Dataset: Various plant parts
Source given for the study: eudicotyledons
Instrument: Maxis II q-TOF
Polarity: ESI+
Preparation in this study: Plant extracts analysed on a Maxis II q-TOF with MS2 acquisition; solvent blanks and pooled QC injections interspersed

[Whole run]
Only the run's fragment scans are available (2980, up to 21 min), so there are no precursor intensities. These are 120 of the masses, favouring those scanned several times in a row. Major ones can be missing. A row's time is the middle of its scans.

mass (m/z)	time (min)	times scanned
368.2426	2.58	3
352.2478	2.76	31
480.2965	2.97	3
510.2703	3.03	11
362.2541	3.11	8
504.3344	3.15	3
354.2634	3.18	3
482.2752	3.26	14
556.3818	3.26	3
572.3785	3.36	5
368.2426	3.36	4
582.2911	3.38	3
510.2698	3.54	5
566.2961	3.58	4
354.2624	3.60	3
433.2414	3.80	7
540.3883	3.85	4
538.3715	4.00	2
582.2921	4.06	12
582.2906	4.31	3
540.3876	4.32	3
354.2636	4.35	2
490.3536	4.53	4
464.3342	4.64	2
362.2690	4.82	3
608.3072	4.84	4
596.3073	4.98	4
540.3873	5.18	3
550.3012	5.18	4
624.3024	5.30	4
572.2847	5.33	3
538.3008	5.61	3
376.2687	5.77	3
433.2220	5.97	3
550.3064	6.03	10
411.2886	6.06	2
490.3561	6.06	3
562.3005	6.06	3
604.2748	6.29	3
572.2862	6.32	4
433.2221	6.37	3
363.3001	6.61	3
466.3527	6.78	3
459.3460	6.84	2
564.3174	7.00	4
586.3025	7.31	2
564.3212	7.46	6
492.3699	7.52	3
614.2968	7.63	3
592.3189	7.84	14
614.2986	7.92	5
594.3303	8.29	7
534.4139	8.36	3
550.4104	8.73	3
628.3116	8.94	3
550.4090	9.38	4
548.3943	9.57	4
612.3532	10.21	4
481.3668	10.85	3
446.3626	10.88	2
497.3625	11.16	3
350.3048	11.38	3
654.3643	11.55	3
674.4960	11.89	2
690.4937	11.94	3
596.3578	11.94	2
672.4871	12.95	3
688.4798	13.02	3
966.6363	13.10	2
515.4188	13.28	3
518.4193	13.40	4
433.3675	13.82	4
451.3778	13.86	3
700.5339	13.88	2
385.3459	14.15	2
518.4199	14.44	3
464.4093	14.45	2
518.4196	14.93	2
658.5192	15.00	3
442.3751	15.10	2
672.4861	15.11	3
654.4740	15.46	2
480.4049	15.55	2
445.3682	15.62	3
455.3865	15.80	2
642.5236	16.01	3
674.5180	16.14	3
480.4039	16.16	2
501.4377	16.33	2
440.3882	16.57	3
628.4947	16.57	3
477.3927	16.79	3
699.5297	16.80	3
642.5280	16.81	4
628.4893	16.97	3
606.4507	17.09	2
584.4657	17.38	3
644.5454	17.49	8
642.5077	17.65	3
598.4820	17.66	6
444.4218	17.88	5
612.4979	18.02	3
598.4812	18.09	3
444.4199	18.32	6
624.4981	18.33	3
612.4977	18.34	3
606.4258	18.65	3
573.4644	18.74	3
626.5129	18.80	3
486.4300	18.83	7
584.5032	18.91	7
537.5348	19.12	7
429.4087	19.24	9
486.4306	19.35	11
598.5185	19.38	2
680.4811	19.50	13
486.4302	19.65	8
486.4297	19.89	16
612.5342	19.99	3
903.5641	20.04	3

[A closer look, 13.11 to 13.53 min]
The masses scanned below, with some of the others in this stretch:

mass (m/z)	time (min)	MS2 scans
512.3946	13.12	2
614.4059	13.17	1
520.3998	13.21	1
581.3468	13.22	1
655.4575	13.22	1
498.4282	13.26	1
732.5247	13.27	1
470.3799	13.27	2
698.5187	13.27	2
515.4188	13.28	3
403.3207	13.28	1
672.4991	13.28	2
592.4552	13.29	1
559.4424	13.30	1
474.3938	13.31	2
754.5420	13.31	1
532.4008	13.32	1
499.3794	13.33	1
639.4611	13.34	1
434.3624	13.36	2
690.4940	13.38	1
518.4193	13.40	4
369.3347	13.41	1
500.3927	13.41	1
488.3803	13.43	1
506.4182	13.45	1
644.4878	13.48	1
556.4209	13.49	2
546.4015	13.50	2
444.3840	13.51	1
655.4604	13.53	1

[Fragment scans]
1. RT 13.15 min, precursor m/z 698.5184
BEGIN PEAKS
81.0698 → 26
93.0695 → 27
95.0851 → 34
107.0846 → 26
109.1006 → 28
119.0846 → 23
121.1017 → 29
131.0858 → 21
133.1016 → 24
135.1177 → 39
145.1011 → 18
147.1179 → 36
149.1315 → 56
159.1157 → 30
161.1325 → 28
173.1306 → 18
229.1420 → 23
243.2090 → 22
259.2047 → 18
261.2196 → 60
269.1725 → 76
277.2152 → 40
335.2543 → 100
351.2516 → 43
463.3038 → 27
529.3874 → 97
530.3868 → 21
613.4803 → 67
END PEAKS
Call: Formula: undetermined. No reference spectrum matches.

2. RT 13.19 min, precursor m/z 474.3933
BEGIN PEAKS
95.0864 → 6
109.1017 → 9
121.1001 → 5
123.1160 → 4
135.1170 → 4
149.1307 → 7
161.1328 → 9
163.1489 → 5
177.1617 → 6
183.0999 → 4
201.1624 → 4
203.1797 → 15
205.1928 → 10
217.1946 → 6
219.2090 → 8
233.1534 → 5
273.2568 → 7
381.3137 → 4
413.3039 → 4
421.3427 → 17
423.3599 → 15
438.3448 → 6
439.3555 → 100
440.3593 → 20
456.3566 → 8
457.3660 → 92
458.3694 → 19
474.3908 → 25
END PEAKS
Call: Composition C30H52NO3+; not identified further. A better scan would help confirm this. Estimated probability 0.96.
Assigned peaks: 95.0864: C7H11+; 109.1017: C8H13+; 177.1617: C13H21+; 183.0999: C10H15O3+; 201.1624: C15H21+; 205.1928: C15H25+; 217.1946: C16H25+; 219.2090: C16H27+; 233.1534: C15H21O2+; 273.2568: C20H33+; 381.3137: C27H41O+; 421.3427: C30H45O+; 439.3555: C30H47O2+; 457.3660: C30H49O3+; 474.3908: C30H52NO3+ (precursor)

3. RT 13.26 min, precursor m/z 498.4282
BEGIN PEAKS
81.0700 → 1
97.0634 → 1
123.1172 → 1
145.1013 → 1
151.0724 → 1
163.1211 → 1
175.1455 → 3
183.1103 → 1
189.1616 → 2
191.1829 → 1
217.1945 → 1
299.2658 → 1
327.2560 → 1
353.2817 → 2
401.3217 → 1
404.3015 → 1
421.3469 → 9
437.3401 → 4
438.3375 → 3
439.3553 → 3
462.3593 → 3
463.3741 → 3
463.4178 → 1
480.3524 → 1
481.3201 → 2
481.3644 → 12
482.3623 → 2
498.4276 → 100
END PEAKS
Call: Neutral losses: C3H9N to 439.3553. Formula: undetermined. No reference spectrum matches.

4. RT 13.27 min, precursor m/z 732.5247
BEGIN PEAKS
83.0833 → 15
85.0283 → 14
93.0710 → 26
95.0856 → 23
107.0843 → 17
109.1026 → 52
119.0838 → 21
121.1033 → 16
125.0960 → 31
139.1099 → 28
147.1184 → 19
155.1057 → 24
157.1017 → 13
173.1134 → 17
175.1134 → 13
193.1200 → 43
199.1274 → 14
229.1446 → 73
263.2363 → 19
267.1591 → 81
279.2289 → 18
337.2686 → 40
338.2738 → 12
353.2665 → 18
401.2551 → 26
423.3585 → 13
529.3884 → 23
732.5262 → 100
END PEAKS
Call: Fragments with one fitting formula: 109.1026 C8H13+, 93.0710 C7H9+. Formula: undetermined. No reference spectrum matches.

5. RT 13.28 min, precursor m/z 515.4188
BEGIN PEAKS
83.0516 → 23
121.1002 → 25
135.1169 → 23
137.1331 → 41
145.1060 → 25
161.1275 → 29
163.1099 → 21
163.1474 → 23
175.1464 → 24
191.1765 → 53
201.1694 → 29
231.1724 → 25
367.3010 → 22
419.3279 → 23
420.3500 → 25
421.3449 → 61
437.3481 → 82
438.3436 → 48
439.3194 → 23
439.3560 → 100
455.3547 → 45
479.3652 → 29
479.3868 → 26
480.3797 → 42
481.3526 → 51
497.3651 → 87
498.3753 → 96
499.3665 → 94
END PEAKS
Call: Tentative composition C32H55N2O3+. This ion alone may not settle the call. Estimated probability 0.85.
Assigned peaks: 137.1331: C10H17+; 163.1099: C11H15O+; 175.1464: C13H19+; 367.3010: C26H39O+; 437.3481: C29H45N2O+; 439.3560: C30H47O2+; 455.3547: C30H47O3+; 480.3797: C32H50NO2+

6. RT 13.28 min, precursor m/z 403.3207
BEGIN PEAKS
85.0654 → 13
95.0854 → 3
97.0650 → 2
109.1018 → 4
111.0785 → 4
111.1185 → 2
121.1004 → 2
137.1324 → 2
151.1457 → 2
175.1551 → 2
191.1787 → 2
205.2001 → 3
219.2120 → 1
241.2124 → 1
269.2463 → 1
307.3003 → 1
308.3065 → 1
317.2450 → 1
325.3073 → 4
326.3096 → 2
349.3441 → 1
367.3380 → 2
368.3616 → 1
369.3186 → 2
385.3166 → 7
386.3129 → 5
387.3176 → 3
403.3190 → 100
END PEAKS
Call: Tentative composition C26H43O3+. Estimated probability 0.58.
Assigned peaks: 85.0654: C5H9O+; 95.0854: C7H11+; 97.0650: C6H9O+; 109.1018: C8H13+; 111.0785: C7H11O+; 137.1324: C10H17+; 219.2120: C16H27+; 269.2463: C17H33O2+; 307.3003: C21H39O+; 317.2450: C21H33O2+; 403.3190: C26H43O3+ (precursor)

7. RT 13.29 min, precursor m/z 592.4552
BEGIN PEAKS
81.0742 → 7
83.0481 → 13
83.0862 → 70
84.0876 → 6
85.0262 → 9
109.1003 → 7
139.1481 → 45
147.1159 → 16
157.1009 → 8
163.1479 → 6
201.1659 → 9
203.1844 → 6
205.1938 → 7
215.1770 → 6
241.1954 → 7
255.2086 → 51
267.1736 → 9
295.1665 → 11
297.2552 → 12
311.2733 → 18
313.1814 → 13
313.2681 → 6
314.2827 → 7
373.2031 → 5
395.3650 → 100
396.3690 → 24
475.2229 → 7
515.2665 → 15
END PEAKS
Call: Likely Stigmasterol glucoside, CCC(C=CC(C)C1CCC2C3CC=C4CC(OC5OC(CO)C(O)C(O)C5O)CCC4(C)C3CCC12C)C(C)C or a close isomer (C35H58O6, [M+NH4]+). Estimated probability 0.70. Likely class: Steroids and steroid derivatives.
Assigned peaks: 83.0481: C5H7O+; 83.0862: C6H11+; 109.1003: C8H13+; 139.1481: C10H19+; 147.1159: C11H15+; 157.1009: C12H13+; 205.1938: C15H25+; 215.1770: C16H23+; 241.1954: C18H25+; 255.2086: C19H27+; 267.1736: C19H23O+; 295.1665: C20H23O2+; 297.2552: C22H33+; 311.2733: C23H35+; 313.1814: C20H25O3+; 314.2827: C22H36N+; 395.3650: C29H47+

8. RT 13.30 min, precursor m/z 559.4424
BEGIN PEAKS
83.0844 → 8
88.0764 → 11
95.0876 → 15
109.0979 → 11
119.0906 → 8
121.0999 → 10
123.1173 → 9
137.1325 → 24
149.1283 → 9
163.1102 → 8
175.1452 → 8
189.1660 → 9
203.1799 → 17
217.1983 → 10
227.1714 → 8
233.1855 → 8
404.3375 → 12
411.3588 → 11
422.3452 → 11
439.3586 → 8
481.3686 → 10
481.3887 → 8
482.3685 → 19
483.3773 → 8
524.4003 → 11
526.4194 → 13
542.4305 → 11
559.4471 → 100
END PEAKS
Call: Tentative composition C34H59N2O4+. This ion alone may not settle the call. Estimated probability 0.70.
Assigned peaks: 83.0844: C6H11+; 88.0764: C4H10NO+; 137.1325: C10H17+; 163.1102: C11H15O+; 175.1452: C8H19N2O2+; 233.1855: C11H25N2O3+; 439.3586: C30H47O2+; 481.3686: C32H49O3+; 483.3773: C32H51O3+; 559.4471: C34H59N2O4+ (precursor)

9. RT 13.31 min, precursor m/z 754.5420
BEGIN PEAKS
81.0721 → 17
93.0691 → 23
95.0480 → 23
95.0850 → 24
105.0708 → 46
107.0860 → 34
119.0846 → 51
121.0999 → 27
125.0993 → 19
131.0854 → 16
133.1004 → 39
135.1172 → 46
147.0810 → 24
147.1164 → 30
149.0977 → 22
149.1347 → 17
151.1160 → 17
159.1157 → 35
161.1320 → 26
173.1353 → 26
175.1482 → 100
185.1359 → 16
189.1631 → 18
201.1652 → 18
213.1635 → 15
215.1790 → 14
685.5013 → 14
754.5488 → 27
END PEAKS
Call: Fragments with one fitting formula: 107.0860 C8H11+. Ranked ion formulas (unconfirmed): C42H76NO10+, score 0.11. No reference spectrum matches.

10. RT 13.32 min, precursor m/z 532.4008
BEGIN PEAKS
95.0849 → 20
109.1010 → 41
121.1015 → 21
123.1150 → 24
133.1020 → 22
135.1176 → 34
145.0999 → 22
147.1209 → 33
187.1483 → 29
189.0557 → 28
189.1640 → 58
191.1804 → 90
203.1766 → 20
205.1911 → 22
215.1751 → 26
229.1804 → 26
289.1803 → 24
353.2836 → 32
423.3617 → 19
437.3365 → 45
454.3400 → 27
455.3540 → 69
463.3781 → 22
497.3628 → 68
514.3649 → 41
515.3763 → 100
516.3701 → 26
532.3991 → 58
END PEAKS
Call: Tentative composition C32H54NO5+. Estimated probability 0.58.
Assigned peaks: 95.0849: C7H11+; 109.1010: C8H13+; 133.1020: C10H13+; 145.0999: C11H13+; 187.1483: C14H19+; 189.0557: C11H9O3+; 229.1804: C13H25O3+; 289.1803: C18H25O3+; 353.2836: C25H37O+; 423.3617: C30H47O+; 437.3365: C30H45O2+; 455.3540: C30H47O3+; 463.3781: C29H51O4+; 497.3628: C32H49O4+; 515.3763: C32H51O5+; 516.3701: C31H50NO5+; 532.3991: C32H54NO5+ (precursor)
Ranked candidates for C32H50O5 [M+NH4]+: COC(=O)C12CCC(C)C(C)C1C1=CCC3C4(C)CCC(O)C(C)(C)C4CCC3(C)C1(C(=O)OC)CC2 13%; none of these 87%

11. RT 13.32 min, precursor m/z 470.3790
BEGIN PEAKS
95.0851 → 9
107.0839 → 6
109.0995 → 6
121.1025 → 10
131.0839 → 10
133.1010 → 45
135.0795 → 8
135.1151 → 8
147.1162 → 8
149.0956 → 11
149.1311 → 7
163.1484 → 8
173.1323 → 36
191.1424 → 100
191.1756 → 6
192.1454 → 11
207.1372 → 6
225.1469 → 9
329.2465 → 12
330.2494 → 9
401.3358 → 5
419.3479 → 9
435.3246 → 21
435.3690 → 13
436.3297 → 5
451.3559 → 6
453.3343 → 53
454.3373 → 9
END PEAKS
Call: Formula: undetermined. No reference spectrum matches.

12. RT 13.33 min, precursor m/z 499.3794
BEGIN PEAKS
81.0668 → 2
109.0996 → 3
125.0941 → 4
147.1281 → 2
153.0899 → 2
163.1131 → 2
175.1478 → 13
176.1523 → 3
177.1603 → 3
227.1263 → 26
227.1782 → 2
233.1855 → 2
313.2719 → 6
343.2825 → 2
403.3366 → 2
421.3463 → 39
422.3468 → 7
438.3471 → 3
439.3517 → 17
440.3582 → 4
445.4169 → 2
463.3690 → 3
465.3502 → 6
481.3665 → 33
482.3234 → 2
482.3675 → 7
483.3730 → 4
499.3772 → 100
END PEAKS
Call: Composition C32H51O4+; not identified further. A better scan would help confirm this. Estimated probability 0.90.
Assigned peaks: 109.0996: C8H13+; 125.0941: C8H13O+; 153.0899: C9H13O2+; 163.1131: C11H15O+; 175.1478: C13H19+; 227.1263: C12H19O4+; 227.1782: C17H23+; 313.2719: C19H37O3+; 343.2825: C20H39O4+; 403.3366: C30H43+; 421.3463: C30H45O+; 439.3517: C30H47O2+; 481.3665: C32H49O3+; 499.3772: C32H51O4+ (precursor)

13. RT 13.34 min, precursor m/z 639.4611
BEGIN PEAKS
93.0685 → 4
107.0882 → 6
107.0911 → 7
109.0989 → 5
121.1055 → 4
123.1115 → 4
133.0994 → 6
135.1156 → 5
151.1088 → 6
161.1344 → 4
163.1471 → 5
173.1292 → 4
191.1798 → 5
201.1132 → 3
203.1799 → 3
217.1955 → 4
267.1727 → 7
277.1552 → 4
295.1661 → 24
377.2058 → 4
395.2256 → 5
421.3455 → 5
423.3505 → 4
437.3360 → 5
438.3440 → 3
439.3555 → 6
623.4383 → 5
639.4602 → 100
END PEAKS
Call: Tentative composition C40H63O6+. This ion alone may not settle the call. Estimated probability 0.61.
Assigned peaks: 93.0685: C7H9+; 133.0994: C10H13+; 201.1132: C10H17O4+; 217.1955: C16H25+; 267.1727: C19H23O+; 277.1552: C20H21O+; 295.1661: C20H23O2+; 421.3455: C30H45O+; 423.3505: C26H47O4+; 437.3360: C30H45O2+; 439.3555: C30H47O2+; 639.4602: C40H63O6+ (precursor)

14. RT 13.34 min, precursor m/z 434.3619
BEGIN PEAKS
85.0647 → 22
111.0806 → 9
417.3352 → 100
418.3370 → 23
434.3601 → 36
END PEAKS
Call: Tentative composition C27H48NO3+. Estimated probability 0.55.
Assigned peaks: 85.0647: C5H9O+; 111.0806: C7H11O+; 417.3352: C27H45O3+; 434.3601: C27H48NO3+ (precursor)

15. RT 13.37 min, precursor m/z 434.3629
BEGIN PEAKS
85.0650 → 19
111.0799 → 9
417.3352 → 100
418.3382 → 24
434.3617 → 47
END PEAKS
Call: Tentative composition C27H48NO3+. Estimated probability 0.55.
Assigned peaks: 85.0650: C5H9O+; 111.0799: C7H11O+; 417.3352: C27H45O3+; 434.3617: C27H48NO3+ (precursor)

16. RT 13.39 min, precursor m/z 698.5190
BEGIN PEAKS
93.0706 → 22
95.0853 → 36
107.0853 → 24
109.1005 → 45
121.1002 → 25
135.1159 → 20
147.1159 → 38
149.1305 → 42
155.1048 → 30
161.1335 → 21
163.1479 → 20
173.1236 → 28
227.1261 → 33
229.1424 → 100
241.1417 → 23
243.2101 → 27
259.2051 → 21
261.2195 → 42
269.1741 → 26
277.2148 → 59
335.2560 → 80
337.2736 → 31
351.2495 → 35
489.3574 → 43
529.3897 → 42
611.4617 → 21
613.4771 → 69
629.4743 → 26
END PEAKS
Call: Fragments with one fitting formula: 93.0706 C7H9+. Ranked ion formulas (unconfirmed): C39H73NO7P+, score 0.08. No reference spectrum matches.

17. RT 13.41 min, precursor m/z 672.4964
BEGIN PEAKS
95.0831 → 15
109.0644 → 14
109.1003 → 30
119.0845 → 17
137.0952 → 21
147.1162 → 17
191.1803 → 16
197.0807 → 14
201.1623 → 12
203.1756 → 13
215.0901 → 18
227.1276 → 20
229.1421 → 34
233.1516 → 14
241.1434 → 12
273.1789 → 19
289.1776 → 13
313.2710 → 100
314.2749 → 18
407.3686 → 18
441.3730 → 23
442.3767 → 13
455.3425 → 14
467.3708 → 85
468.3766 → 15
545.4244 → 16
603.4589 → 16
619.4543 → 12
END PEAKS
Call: Ranked ion formulas (unconfirmed): C37H71NO7P+, score 0.43; C35H72NNaO7P+, score 0.12. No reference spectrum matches.

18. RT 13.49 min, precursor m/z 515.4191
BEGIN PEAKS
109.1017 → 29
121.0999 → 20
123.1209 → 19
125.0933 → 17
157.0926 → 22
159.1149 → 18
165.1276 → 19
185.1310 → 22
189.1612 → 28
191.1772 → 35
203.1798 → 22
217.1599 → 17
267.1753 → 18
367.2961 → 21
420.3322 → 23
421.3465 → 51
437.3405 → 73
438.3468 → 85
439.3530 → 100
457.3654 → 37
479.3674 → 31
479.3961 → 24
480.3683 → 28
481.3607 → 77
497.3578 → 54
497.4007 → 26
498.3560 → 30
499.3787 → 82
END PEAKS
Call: Tentative composition C32H55N2O3+. This ion alone may not settle the call. Estimated probability 0.83.
Assigned peaks: 109.1017: C8H13+; 159.1149: C12H15+; 165.1276: C11H17O+; 185.1310: C14H17+; 217.1599: C15H21O+; 267.1753: C19H23O+; 437.3405: C30H45O2+; 439.3530: C30H47O2+; 457.3654: C30H49O3+; 479.3961: C32H51N2O+

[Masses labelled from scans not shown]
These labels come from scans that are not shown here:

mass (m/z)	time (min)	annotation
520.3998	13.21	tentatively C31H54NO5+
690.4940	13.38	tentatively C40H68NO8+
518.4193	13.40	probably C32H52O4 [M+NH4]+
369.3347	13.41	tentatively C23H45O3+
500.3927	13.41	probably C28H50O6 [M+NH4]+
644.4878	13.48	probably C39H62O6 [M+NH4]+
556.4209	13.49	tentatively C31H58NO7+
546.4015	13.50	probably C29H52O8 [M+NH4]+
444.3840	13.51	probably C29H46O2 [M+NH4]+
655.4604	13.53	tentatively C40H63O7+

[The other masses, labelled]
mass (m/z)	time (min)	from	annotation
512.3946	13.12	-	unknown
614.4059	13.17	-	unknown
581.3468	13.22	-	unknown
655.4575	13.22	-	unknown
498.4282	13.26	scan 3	unknown
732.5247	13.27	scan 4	unknown
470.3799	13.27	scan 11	unknown
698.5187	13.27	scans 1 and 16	unknown
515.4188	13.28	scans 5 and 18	tentatively C32H55N2O3+
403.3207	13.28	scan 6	tentatively C26H43O3+
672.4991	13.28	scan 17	unknown
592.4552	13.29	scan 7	likely Stigmasterol glucoside or an isomer, C35H58O6 [M+NH4]+
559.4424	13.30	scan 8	tentatively C34H59N2O4+
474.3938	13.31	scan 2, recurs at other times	probably C30H52NO3+ (perhaps background, or a peak's tail)
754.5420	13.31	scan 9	unknown
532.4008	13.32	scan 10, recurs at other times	tentatively C32H54NO5+ (perhaps background, or a peak's tail)
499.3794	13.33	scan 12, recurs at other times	probably C32H51O4+ (perhaps background, or a peak's tail)
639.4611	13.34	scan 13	tentatively C40H63O6+
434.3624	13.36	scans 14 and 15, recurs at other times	tentatively C27H48NO3+ (perhaps background, or a peak's tail)
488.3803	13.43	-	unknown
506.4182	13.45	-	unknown